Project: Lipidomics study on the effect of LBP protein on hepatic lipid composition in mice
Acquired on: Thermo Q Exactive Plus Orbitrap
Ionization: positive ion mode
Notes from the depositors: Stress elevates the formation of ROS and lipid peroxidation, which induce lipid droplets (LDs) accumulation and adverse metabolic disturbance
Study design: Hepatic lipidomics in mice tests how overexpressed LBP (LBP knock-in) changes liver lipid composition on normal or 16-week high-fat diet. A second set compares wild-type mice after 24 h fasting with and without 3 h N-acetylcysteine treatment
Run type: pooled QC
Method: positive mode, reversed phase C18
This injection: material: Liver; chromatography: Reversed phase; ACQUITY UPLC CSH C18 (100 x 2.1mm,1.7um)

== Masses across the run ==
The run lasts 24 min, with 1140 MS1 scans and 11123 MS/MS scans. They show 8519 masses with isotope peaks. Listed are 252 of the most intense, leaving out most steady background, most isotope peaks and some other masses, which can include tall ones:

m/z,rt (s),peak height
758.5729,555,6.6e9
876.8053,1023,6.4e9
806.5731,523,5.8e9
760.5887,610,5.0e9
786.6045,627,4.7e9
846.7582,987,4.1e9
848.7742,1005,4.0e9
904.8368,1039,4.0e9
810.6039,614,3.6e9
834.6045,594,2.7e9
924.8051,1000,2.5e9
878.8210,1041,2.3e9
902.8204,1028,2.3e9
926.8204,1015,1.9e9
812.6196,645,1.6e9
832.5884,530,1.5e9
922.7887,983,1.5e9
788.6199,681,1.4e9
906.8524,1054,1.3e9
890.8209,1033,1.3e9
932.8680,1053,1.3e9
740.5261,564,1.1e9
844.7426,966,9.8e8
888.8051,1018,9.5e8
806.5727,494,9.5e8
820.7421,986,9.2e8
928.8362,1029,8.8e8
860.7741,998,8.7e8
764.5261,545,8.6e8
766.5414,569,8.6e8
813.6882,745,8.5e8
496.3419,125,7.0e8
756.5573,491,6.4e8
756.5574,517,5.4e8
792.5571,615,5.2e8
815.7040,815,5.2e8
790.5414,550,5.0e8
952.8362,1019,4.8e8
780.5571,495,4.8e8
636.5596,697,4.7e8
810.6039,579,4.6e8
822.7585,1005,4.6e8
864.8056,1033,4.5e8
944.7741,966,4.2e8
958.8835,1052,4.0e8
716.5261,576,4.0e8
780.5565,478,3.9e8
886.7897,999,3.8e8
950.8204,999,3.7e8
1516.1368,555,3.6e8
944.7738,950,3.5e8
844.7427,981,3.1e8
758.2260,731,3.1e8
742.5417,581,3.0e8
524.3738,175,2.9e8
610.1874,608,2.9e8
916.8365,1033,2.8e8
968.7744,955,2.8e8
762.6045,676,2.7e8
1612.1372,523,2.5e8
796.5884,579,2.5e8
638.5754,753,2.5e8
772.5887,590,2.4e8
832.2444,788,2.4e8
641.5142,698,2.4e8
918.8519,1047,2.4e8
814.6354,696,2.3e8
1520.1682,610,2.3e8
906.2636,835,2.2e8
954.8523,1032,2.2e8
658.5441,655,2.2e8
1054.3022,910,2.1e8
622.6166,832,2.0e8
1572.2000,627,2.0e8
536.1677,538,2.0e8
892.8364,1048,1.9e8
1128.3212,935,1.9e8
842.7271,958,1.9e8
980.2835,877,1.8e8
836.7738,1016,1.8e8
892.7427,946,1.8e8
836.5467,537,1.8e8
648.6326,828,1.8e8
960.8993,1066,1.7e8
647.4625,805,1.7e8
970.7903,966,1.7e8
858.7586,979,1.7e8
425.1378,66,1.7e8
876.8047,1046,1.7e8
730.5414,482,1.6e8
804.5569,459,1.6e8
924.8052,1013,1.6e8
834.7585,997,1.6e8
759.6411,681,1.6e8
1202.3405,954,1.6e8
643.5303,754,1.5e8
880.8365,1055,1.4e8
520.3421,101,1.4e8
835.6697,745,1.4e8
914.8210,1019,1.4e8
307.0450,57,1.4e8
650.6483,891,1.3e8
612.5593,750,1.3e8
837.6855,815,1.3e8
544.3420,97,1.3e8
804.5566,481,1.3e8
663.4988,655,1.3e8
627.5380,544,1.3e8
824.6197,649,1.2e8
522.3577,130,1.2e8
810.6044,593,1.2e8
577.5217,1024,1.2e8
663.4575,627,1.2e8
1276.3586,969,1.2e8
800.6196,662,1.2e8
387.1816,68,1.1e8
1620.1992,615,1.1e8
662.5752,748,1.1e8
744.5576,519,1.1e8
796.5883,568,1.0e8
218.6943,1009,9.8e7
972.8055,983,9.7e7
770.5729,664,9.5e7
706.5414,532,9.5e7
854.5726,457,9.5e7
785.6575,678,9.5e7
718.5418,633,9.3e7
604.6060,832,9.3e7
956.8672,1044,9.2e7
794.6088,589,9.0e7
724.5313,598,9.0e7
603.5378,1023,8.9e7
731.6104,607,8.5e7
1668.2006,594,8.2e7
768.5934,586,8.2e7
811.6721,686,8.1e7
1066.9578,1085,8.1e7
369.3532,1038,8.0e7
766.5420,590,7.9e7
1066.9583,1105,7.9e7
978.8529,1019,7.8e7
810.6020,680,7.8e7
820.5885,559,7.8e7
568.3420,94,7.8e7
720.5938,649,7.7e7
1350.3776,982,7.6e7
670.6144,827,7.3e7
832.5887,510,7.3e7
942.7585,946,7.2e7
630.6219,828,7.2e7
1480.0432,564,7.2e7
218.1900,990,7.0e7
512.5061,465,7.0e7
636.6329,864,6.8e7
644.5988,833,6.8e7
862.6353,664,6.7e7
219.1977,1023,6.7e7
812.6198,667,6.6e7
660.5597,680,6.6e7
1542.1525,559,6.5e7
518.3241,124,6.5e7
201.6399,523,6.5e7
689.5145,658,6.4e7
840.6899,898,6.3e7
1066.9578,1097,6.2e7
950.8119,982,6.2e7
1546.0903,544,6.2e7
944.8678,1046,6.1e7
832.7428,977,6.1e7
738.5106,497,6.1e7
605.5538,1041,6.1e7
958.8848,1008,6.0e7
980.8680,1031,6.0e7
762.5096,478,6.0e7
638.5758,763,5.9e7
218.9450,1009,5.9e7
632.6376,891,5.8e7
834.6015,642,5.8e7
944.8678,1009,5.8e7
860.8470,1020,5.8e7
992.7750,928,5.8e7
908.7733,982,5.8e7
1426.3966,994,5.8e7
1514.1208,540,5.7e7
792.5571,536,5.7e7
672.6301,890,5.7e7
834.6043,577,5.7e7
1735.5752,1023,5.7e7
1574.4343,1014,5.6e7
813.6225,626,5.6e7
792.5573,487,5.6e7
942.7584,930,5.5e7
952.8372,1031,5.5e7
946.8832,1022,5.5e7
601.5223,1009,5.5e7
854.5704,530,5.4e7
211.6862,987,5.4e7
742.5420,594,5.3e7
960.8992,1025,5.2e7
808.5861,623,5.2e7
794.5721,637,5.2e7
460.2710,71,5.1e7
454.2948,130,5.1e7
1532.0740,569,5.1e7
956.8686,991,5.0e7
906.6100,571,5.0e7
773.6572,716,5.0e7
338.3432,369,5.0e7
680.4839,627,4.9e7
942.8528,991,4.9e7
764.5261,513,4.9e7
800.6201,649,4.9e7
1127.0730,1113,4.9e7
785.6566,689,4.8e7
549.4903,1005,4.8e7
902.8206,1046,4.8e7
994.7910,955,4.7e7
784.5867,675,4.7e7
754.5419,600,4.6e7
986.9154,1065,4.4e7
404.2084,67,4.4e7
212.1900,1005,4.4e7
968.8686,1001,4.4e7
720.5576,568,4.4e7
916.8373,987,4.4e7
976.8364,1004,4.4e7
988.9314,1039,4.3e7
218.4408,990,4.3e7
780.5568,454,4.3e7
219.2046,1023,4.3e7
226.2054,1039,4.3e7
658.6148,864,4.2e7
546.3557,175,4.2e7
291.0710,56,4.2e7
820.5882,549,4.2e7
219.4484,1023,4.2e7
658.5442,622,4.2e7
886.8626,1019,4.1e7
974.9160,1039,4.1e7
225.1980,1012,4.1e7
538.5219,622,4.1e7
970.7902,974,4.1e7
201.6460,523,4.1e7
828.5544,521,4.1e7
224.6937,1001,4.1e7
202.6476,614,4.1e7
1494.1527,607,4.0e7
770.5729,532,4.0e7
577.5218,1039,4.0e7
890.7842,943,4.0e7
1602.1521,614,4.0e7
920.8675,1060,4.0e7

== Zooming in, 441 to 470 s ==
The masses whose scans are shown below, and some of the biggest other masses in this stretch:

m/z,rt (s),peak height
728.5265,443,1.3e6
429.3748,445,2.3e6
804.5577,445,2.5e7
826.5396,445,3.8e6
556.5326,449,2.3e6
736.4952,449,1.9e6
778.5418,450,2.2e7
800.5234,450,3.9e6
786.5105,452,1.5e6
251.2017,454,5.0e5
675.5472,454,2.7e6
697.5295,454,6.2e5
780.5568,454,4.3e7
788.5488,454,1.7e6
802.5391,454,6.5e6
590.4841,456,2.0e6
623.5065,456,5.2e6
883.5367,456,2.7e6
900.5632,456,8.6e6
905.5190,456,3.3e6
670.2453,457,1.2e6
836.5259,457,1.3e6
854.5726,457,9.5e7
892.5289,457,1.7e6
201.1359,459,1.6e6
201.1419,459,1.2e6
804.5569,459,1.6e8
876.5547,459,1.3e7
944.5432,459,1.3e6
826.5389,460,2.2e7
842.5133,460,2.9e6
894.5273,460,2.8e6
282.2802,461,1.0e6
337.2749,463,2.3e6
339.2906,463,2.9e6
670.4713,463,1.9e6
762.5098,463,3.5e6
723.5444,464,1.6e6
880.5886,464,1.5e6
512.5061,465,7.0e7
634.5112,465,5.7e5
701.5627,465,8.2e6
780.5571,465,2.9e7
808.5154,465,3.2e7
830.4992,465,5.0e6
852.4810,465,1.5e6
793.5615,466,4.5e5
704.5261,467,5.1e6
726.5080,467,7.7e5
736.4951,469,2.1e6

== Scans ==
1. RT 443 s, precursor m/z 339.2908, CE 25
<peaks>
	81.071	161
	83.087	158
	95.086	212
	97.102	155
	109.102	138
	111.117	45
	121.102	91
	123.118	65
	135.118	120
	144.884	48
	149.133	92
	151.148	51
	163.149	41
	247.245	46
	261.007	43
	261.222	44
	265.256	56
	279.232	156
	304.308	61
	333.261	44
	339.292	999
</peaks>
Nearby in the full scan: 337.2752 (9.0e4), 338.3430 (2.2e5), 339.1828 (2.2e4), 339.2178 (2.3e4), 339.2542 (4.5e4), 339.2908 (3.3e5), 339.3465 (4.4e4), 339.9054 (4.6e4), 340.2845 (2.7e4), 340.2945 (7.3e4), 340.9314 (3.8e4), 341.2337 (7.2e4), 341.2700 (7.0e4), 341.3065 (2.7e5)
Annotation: Composition C21H39O3+; not identified further.
Peak assignments: 339.292 precursor | 247.245 C18H31+ loss of C3H8O3 | 163.149 C12H19+ loss of C9H20O3 | 149.133 C11H17+ loss of C10H22O3 | 135.118 C10H15+ | 123.118 C9H15+ | 121.102 C9H13+ | 111.117 C8H15+ | 109.102 C8H13+ | 97.102 C7H13+ | 95.086 C7H11+ | 83.087 C6H11+ | 81.071 C6H9+

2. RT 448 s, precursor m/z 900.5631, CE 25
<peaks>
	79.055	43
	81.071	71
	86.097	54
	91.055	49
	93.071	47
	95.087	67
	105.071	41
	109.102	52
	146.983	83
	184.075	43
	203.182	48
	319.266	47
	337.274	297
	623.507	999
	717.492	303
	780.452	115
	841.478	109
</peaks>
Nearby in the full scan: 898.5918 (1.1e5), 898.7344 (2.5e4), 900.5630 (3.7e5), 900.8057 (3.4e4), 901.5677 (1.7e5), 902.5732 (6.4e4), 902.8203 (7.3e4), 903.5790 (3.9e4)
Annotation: Tentatively the lipid PI 38:6 (C47H79O13P, [M+NH4]+).
Peak assignments: 717.492 C42H70O7P+ loss of C5H13NO6 | 319.266 C21H35O2+ | 203.182 C15H23+ | 184.075 C5H15NO4P+ | 109.102 C8H13+ | 105.071 C8H9+ | 95.087 C7H11+ | 93.071 C7H9+ | 91.055 C7H7+ | 81.071 C6H9+ | 79.055 C6H7+

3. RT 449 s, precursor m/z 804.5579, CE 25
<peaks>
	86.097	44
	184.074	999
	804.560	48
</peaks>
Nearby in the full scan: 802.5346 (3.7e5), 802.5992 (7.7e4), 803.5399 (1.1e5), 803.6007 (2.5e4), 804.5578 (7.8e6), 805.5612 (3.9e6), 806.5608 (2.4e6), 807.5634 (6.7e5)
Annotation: Likely formula C46H78NO8P ([M+H]+, ion C46H79NO8P+). Class: Glycerophospholipids.
Peak assignments: 804.560 precursor | 184.074 C5H15NO4P+ | 86.097 C5H12N+

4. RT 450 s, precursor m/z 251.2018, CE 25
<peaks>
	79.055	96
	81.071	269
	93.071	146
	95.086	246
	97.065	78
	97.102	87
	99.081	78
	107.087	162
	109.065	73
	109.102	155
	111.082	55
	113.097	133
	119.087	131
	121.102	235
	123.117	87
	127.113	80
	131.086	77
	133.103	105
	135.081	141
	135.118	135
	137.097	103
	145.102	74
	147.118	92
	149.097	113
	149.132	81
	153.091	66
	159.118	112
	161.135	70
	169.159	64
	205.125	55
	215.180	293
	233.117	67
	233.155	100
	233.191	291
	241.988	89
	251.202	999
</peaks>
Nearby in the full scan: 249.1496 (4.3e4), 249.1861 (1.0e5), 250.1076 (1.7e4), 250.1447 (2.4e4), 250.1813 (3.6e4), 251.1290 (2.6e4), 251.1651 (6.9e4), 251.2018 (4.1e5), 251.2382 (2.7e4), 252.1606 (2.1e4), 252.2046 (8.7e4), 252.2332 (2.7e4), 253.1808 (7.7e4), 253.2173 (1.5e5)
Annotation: Composition C16H27O2+; not identified further.
Peak assignments: 251.202 precursor | 233.191 C16H25O+ loss of H2O | 169.159 C11H21O+ loss of C5H6O | 149.097 C10H13O+ loss of C6H14O | 147.118 C11H15+ loss of C5H12O2 | 137.097 C9H13O+ loss of C7H14O | 135.118 C10H15+ loss of C6H12O2 | 135.081 C9H11O+ loss of C7H16O | 133.103 C10H13+ loss of C6H14O2 | 131.086 C10H11+ | 127.113 C8H15O+ loss of C8H12O | 123.117 C9H15+ loss of C7H12O2 | 121.102 C9H13+ loss of C7H14O2 | 119.087 C9H11+ loss of C7H16O2 | 113.097 C7H13O+ loss of C9H14O | 111.082 C7H11O+ loss of C9H16O | 109.102 C8H13+ loss of C8H14O2 | 109.065 C7H9O+ loss of C9H18O | 107.087 C8H11+ loss of C8H16O2 | 99.081 C6H11O+ loss of C10H16O | 97.102 C7H13+ loss of C9H14O2 | 97.065 C6H9O+ loss of C10H18O | 95.086 C7H11+ loss of C9H16O2 | 93.071 C7H9+ loss of C9H18O2 | 81.071 C6H9+ loss of C10H18O2 | 79.055 C6H7+ loss of C10H20O2

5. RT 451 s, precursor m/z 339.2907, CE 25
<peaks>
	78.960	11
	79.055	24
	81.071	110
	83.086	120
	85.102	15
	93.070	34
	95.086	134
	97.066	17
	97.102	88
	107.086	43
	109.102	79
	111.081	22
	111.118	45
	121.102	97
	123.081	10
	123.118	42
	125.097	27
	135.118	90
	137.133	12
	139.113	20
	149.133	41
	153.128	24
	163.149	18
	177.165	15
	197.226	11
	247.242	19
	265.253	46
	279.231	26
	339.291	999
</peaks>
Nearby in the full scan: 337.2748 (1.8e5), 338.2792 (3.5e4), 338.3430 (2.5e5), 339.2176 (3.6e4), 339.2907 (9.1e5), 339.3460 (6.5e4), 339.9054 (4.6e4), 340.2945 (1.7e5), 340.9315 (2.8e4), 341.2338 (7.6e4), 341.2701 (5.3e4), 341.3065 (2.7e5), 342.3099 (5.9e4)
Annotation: Composition C21H39O3+; not identified further. Class: Glycerolipids. Possibly formed in the source.
Peak assignments: 339.291 precursor | 177.165 C13H21+ loss of C8H18O3 | 163.149 C12H19+ loss of C9H20O3 | 153.128 C10H17O+ loss of C11H22O2 | 149.133 C11H17+ loss of C10H22O3 | 139.113 C9H15O+ | 137.133 C10H17+ | 135.118 C10H15+ | 125.097 C8H13O+ | 123.118 C9H15+ | 123.081 C8H11O+ | 121.102 C9H13+ | 111.118 C8H15+ | 111.081 C7H11O+ | 109.102 C8H13+ | 107.086 C8H11+ | 97.102 C7H13+ | 97.066 C6H9O+ | 95.086 C7H11+ | 93.070 C7H9+ | 85.102 C6H13+ | 83.086 C6H11+ | 81.071 C6H9+ | 79.055 C6H7+

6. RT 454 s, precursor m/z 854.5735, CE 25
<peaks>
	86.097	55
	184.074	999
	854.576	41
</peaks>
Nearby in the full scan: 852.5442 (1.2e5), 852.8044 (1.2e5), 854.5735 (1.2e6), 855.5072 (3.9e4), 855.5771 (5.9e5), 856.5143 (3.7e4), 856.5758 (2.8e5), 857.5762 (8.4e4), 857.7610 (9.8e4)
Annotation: [M+H]+ of PC 42:10, C50H80NO8P.
Peak assignments: 854.576 precursor | 184.074 C5H15NO4P+ | 86.097 C5H12N+

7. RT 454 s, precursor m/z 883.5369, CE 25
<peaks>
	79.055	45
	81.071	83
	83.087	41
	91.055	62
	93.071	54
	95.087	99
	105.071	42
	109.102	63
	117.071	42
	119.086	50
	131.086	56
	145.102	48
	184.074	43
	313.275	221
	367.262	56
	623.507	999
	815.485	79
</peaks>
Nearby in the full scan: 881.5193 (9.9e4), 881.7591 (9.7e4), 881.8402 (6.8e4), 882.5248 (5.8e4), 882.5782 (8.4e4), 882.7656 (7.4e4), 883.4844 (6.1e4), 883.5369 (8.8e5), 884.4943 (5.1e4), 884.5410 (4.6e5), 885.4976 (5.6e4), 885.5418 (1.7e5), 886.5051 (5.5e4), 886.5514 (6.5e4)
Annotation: Elutes with scan 2, and the two masses fit one molecule, C47H79O13P, as [M+NH4]+ there and [M+H]+ here. [M+H]+ of PI 38:6, C47H79O13P.
Peak assignments: 145.102 C11H13+ | 131.086 C10H11+ | 119.086 C9H11+ | 117.071 C9H9+ | 109.102 C8H13+ | 105.071 C8H9+ | 95.087 C7H11+ | 93.071 C7H9+ | 91.055 C7H7+ | 83.087 C6H11+ | 81.071 C6H9+ | 79.055 C6H7+

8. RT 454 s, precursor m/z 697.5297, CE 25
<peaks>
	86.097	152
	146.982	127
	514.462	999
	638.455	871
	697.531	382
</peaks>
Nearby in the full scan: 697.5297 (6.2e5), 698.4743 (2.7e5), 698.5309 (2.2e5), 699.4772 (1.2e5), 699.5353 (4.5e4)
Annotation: Composition C37H75N2NaO6P+; not identified further. Class: Sphingolipids.
Peak assignments: 697.531 precursor | 638.455 C34H66NNaO6P+ loss of C3H9N | 86.097 C5H12N+

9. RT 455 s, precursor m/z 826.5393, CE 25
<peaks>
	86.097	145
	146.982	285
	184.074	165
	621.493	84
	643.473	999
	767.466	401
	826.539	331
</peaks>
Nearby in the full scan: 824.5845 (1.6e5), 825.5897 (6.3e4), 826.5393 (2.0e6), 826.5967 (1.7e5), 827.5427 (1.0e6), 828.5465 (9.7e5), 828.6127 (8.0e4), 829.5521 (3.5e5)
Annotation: Appears at about the same time as scan 3, and together they fit one molecule, C46H78NO8P, as [M+H]+ there and [M+Na]+ here. That would make the ion C46H78NNaO8P+.
Peak assignments: 826.539 precursor | 767.466 C43H69NaO8P+ loss of C3H9N | 146.982 C2H5NaO4P+ | 86.097 C5H12N+

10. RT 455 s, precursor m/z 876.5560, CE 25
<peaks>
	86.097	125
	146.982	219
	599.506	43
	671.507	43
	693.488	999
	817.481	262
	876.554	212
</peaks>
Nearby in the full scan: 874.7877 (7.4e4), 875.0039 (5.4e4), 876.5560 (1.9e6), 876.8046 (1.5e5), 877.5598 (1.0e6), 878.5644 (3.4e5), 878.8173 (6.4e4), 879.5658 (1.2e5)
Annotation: Comes out with scan 6, and together they fit one molecule, C50H80NO8P, as [M+H]+ there and [M+Na]+ here. [M+Na]+ of PC 42:10, C50H80NO8P.
Peak assignments: 876.554 precursor | 146.982 C2H5NaO4P+ | 86.097 C5H12N+

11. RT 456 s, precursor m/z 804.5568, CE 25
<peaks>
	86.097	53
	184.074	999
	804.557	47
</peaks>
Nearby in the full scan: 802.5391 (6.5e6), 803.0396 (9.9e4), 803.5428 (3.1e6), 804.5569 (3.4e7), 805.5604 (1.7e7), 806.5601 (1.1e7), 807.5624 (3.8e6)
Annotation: Likely formula C46H78NO8P ([M+H]+, ion C46H79NO8P+). Class: Glycerophospholipids.
Peak assignments: 804.557 precursor | 184.074 C5H15NO4P+ | 86.097 C5H12N+

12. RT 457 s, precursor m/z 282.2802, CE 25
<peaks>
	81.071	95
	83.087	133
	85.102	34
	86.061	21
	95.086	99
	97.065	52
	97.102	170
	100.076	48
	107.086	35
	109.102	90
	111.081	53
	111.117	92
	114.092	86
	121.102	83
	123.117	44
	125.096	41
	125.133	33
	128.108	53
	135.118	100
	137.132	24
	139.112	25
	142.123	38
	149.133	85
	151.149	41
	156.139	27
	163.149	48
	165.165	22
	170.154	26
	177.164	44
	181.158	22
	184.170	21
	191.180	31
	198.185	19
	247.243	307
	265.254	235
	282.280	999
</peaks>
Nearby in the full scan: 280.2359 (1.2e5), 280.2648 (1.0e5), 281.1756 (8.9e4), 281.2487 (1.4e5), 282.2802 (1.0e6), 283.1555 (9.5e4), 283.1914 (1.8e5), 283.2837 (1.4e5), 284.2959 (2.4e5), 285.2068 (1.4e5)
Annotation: C18H35NO, seen as [M+H]+: FA 18:1 amide. Belongs to fatty acid amide.
Peak assignments: 282.280 precursor | 265.254 C18H33O+ loss of NH3 | 247.243 C18H31+ loss of H2O + NH3 | 184.170 C11H22NO+ loss of C7H14 | 165.165 C12H21+ loss of C6H15NO | 156.139 C9H18NO+ loss of C9H18 | 151.149 C11H19+ loss of C7H17NO | 149.133 C11H17+ | 142.123 C8H16NO+ loss of C10H20 | 139.112 C9H15O+ loss of C9H21N | 135.118 C10H15+ | 128.108 C7H14NO+ loss of C11H22 | 125.133 C9H17+ loss of C9H19NO | 125.096 C8H13O+ loss of C10H23N | 123.117 C9H15+ loss of C9H21NO | 121.102 C9H13+ | 114.092 C6H12NO+ loss of C12H24 | 111.117 C8H15+ loss of C10H21NO | 111.081 C7H11O+ loss of C11H25N | 109.102 C8H13+ loss of C10H23NO | 107.086 C8H11+ | 100.076 C5H10NO+ loss of C13H26 | 97.102 C7H13+ loss of C11H23NO | 97.065 C6H9O+ loss of C12H27N | 95.086 C7H11+ loss of C11H25NO | 86.061 C4H8NO+ loss of C14H28 | 85.102 C6H13+ loss of C12H23NO | 83.087 C6H11+ loss of C12H25NO | 81.071 C6H9+

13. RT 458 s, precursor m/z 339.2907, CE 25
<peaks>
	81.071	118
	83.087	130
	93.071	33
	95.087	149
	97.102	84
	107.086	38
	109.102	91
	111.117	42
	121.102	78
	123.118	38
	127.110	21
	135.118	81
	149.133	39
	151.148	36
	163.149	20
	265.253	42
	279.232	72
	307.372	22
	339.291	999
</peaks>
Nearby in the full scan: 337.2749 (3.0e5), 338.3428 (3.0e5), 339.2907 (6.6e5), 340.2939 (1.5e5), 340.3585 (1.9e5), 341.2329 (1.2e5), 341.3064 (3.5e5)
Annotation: Composition C21H39O3+; not identified further. Class: Glycerolipids. Possibly formed in the source.
Peak assignments: 339.291 precursor | 163.149 C12H19+ loss of C9H20O3 | 149.133 C11H17+ loss of C10H22O3 | 135.118 C10H15+ | 123.118 C9H15+ | 121.102 C9H13+ | 111.117 C8H15+ | 109.102 C8H13+ | 107.086 C8H11+ | 97.102 C7H13+ | 95.087 C7H11+ | 93.071 C7H9+ | 83.087 C6H11+ | 81.071 C6H9+

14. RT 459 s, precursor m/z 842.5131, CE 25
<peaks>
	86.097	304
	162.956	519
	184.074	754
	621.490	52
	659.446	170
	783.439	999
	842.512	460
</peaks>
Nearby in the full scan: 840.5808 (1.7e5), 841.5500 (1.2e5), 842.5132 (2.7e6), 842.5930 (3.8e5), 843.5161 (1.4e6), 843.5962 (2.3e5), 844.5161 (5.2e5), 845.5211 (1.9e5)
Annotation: Appears at about the same time as scan 3, and together they fit one molecule, C46H78NO8P, as [M+H]+ there and [M+K]+ here. So this ion is probably C46H78KNO8P+.
Peak assignments: 842.512 precursor | 162.956 C2H5KO4P+ | 86.097 C5H12N+

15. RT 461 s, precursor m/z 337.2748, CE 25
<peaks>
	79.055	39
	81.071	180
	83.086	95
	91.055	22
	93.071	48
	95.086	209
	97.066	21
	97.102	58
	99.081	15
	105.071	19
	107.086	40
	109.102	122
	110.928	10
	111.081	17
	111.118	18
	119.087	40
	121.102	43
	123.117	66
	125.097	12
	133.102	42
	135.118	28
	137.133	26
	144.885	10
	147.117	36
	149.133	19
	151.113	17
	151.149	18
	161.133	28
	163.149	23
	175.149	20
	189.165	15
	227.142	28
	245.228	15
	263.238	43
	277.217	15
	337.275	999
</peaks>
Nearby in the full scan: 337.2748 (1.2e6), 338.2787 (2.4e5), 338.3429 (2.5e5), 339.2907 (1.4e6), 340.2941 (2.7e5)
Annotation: Likely formula C21H38O4 ([M+H-H2O]+, ion C21H37O3+).
Peak assignments: 337.275 precursor | 245.228 C18H29+ loss of C3H8O3 | 189.165 C14H21+ loss of C7H16O3 | 175.149 C13H19+ loss of C8H18O3 | 163.149 C12H19+ loss of C9H18O3 | 161.133 C12H17+ loss of C9H20O3 | 151.149 C11H19+ loss of C10H18O3 | 151.113 C10H15O+ loss of C11H22O2 | 149.133 C11H17+ loss of C10H20O3 | 147.117 C11H15+ loss of C10H22O3 | 137.133 C10H17+ | 135.118 C10H15+ | 133.102 C10H13+ | 125.097 C8H13O+ | 123.117 C9H15+ | 121.102 C9H13+ | 119.087 C9H11+ | 111.118 C8H15+ | 111.081 C7H11O+ | 109.102 C8H13+ | 107.086 C8H11+ | 105.071 C8H9+ | 99.081 C6H11O+ | 97.102 C7H13+ | 97.066 C6H9O+ | 95.086 C7H11+ | 93.071 C7H9+ | 91.055 C7H7+ | 83.086 C6H11+ | 81.071 C6H9+ | 79.055 C6H7+

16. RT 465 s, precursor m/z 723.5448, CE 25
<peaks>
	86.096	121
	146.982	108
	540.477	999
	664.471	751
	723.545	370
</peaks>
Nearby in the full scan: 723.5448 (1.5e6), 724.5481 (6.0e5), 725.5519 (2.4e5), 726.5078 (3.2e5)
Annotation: Composition C39H77N2NaO6P+; not identified further.

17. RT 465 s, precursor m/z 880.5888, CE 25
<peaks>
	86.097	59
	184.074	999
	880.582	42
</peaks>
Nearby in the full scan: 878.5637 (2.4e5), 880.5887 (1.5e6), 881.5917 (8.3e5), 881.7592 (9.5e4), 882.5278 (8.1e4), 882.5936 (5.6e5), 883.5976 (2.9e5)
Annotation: Tentative composition C52H83NO8P+.
Peak assignments: 184.074 C5H15NO4P+ | 86.097 C5H12N+

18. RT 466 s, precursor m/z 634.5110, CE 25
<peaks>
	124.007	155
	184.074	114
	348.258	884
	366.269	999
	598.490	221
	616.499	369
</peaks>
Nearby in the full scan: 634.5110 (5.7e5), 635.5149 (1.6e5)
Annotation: Tentative composition C35H72NO6S+.

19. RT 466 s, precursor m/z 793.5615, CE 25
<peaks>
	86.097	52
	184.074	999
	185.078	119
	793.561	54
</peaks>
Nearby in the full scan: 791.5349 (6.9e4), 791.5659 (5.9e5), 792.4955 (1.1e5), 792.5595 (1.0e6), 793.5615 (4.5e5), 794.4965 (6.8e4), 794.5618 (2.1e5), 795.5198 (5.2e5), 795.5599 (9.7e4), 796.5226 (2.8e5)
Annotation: Tentative composition C45H79NO8P+.

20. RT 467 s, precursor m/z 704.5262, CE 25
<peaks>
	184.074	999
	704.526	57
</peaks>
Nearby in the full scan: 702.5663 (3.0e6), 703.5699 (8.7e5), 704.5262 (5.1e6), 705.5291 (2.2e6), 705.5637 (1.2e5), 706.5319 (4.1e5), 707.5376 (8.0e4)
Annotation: [M+H]+ of PC 30:1, C38H74NO8P.
Peak assignments: 704.526 precursor | 184.074 C5H15NO4P+

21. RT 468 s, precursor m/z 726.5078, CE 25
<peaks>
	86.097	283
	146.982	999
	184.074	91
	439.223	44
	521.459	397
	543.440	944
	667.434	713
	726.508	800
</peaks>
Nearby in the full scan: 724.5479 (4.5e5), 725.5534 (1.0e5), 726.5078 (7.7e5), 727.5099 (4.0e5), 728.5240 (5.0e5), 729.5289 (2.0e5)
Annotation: Elutes with scan 20, and together they fit one molecule, C38H74NO8P, as [M+H]+ there and [M+Na]+ here. The ion is then C38H74NNaO8P+.
Peak assignments: 726.508 precursor | 667.434 C35H65NaO8P+ loss of C3H9N | 146.982 C2H5NaO4P+ | 86.097 C5H12N+

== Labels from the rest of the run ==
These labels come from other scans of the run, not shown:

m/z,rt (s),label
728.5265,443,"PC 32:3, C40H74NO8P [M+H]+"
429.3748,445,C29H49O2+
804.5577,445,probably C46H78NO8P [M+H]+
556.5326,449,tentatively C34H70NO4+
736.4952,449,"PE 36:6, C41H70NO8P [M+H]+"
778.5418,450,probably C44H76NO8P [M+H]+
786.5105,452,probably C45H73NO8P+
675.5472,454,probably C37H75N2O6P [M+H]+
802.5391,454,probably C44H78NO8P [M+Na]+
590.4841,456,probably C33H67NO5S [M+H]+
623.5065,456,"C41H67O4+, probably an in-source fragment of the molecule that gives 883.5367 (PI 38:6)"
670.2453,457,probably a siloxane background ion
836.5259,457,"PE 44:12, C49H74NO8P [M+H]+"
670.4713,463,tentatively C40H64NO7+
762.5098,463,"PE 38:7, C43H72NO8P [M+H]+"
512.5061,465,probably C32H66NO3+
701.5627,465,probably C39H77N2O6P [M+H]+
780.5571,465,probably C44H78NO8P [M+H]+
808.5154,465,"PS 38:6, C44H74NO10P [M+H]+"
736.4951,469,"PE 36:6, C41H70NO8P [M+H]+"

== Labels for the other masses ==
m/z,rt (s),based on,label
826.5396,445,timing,probably [M+Na]+ of the molecule that gives 804.5577 (C46H78NO8P)
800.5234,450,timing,probably [M+Na]+ of the molecule that gives 778.5418 (C44H76NO8P)
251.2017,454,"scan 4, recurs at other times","C16H27O2+ (perhaps background, or a peak's tail)"
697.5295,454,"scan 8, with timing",probably [M+Na]+ of the molecule that gives 675.5472 (C37H75N2O6P)
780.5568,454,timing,probably [M+H]+ of the molecule that gives 802.5391 (C44H78NO8P)
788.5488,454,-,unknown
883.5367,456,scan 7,"PI 38:6, C47H79O13P [M+H]+"
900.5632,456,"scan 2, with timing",probably [M+NH4]+ of the molecule that gives 883.5367 (PI 38:6)
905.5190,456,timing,probably [M+Na]+ of the molecule that gives 883.5367 (PI 38:6)
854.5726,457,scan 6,"PC 42:10, C50H80NO8P [M+H]+"
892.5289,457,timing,probably [M+K]+ of the molecule that gives 854.5726 (PC 42:10)
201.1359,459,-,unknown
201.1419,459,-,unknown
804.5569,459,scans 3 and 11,probably C46H78NO8P [M+H]+
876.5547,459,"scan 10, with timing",probably [M+Na]+ of the molecule that gives 854.5726 (PC 42:10)
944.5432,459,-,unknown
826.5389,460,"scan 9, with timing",probably [M+Na]+ of the molecule that gives 804.5569 (C46H78NO8P)
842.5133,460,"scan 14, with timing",probably [M+K]+ of the molecule that gives 804.5569 (C46H78NO8P)
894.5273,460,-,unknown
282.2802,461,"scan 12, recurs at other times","putatively FA 18:1 amide, C18H35NO [M+H]+, usually a lab contaminant (perhaps background, or a peak's tail)"
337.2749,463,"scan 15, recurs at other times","probably C21H38O4 [M+H-H2O]+ (perhaps background, or a peak's tail)"
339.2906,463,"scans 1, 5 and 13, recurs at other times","C21H39O3+ (perhaps background, or a peak's tail)"
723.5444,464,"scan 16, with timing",probably [M+Na]+ of the molecule that gives 701.5627 (C39H77N2O6P)
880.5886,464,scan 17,tentatively C52H83NO8P+
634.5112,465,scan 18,tentatively C35H72NO6S+
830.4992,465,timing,probably [M+Na]+ of the molecule that gives 808.5154 (PS 38:6)
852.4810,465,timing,probably [M+2Na-H]+ of the molecule that gives 808.5154 (PS 38:6)
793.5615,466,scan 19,perhaps an isotope peak of C45H79NO8P+
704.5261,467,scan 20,"PC 30:1, C38H74NO8P [M+H]+"
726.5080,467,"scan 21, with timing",probably [M+Na]+ of the molecule that gives 704.5261 (PC 30:1)

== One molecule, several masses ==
- At 445 s, 2 masses probably come from one molecule, C46H78NO8P: 804.5577 [M+H]+ and 826.5396 [M+Na]+.
- At 450 s, 2 masses probably come from one molecule, C44H76NO8P: 778.5418 [M+H]+ and 800.5234 [M+Na]+.
- At 454 s, 2 masses probably come from one molecule, C44H78NO8P: 802.5391 [M+Na]+ and 780.5568 [M+H]+.
- At 454 s, 2 masses probably come from one molecule, C37H75N2O6P: 675.5472 [M+H]+ and 697.5295 [M+Na]+.
- At 456 s, 4 masses probably come from one molecule, PI 38:6 (C47H79O13P): 883.5367 [M+H]+, 905.5190 [M+Na]+, 900.5632 [M+NH4]+ and 623.5065 fragment.
- At 457 s, 3 masses probably come from one molecule, PC 42:10 (C50H80NO8P): 854.5726 [M+H]+, 876.5547 [M+Na]+ and 892.5289 [M+K]+.
- At 459 s, 3 masses probably come from one molecule, C46H78NO8P: 804.5569 [M+H]+, 826.5389 [M+Na]+ and 842.5133 [M+K]+.
- At 465 s, 3 masses probably come from one molecule, PS 38:6 (C44H74NO10P): 808.5154 [M+H]+, 830.4992 [M+Na]+ and 852.4810 [M+2Na-H]+.
- At 465 s, 2 masses probably come from one molecule, C39H77N2O6P: 701.5627 [M+H]+ and 723.5444 [M+Na]+.
- At 467 s, 2 masses probably come from one molecule, PC 30:1 (C38H74NO8P): 704.5261 [M+H]+ and 726.5080 [M+Na]+.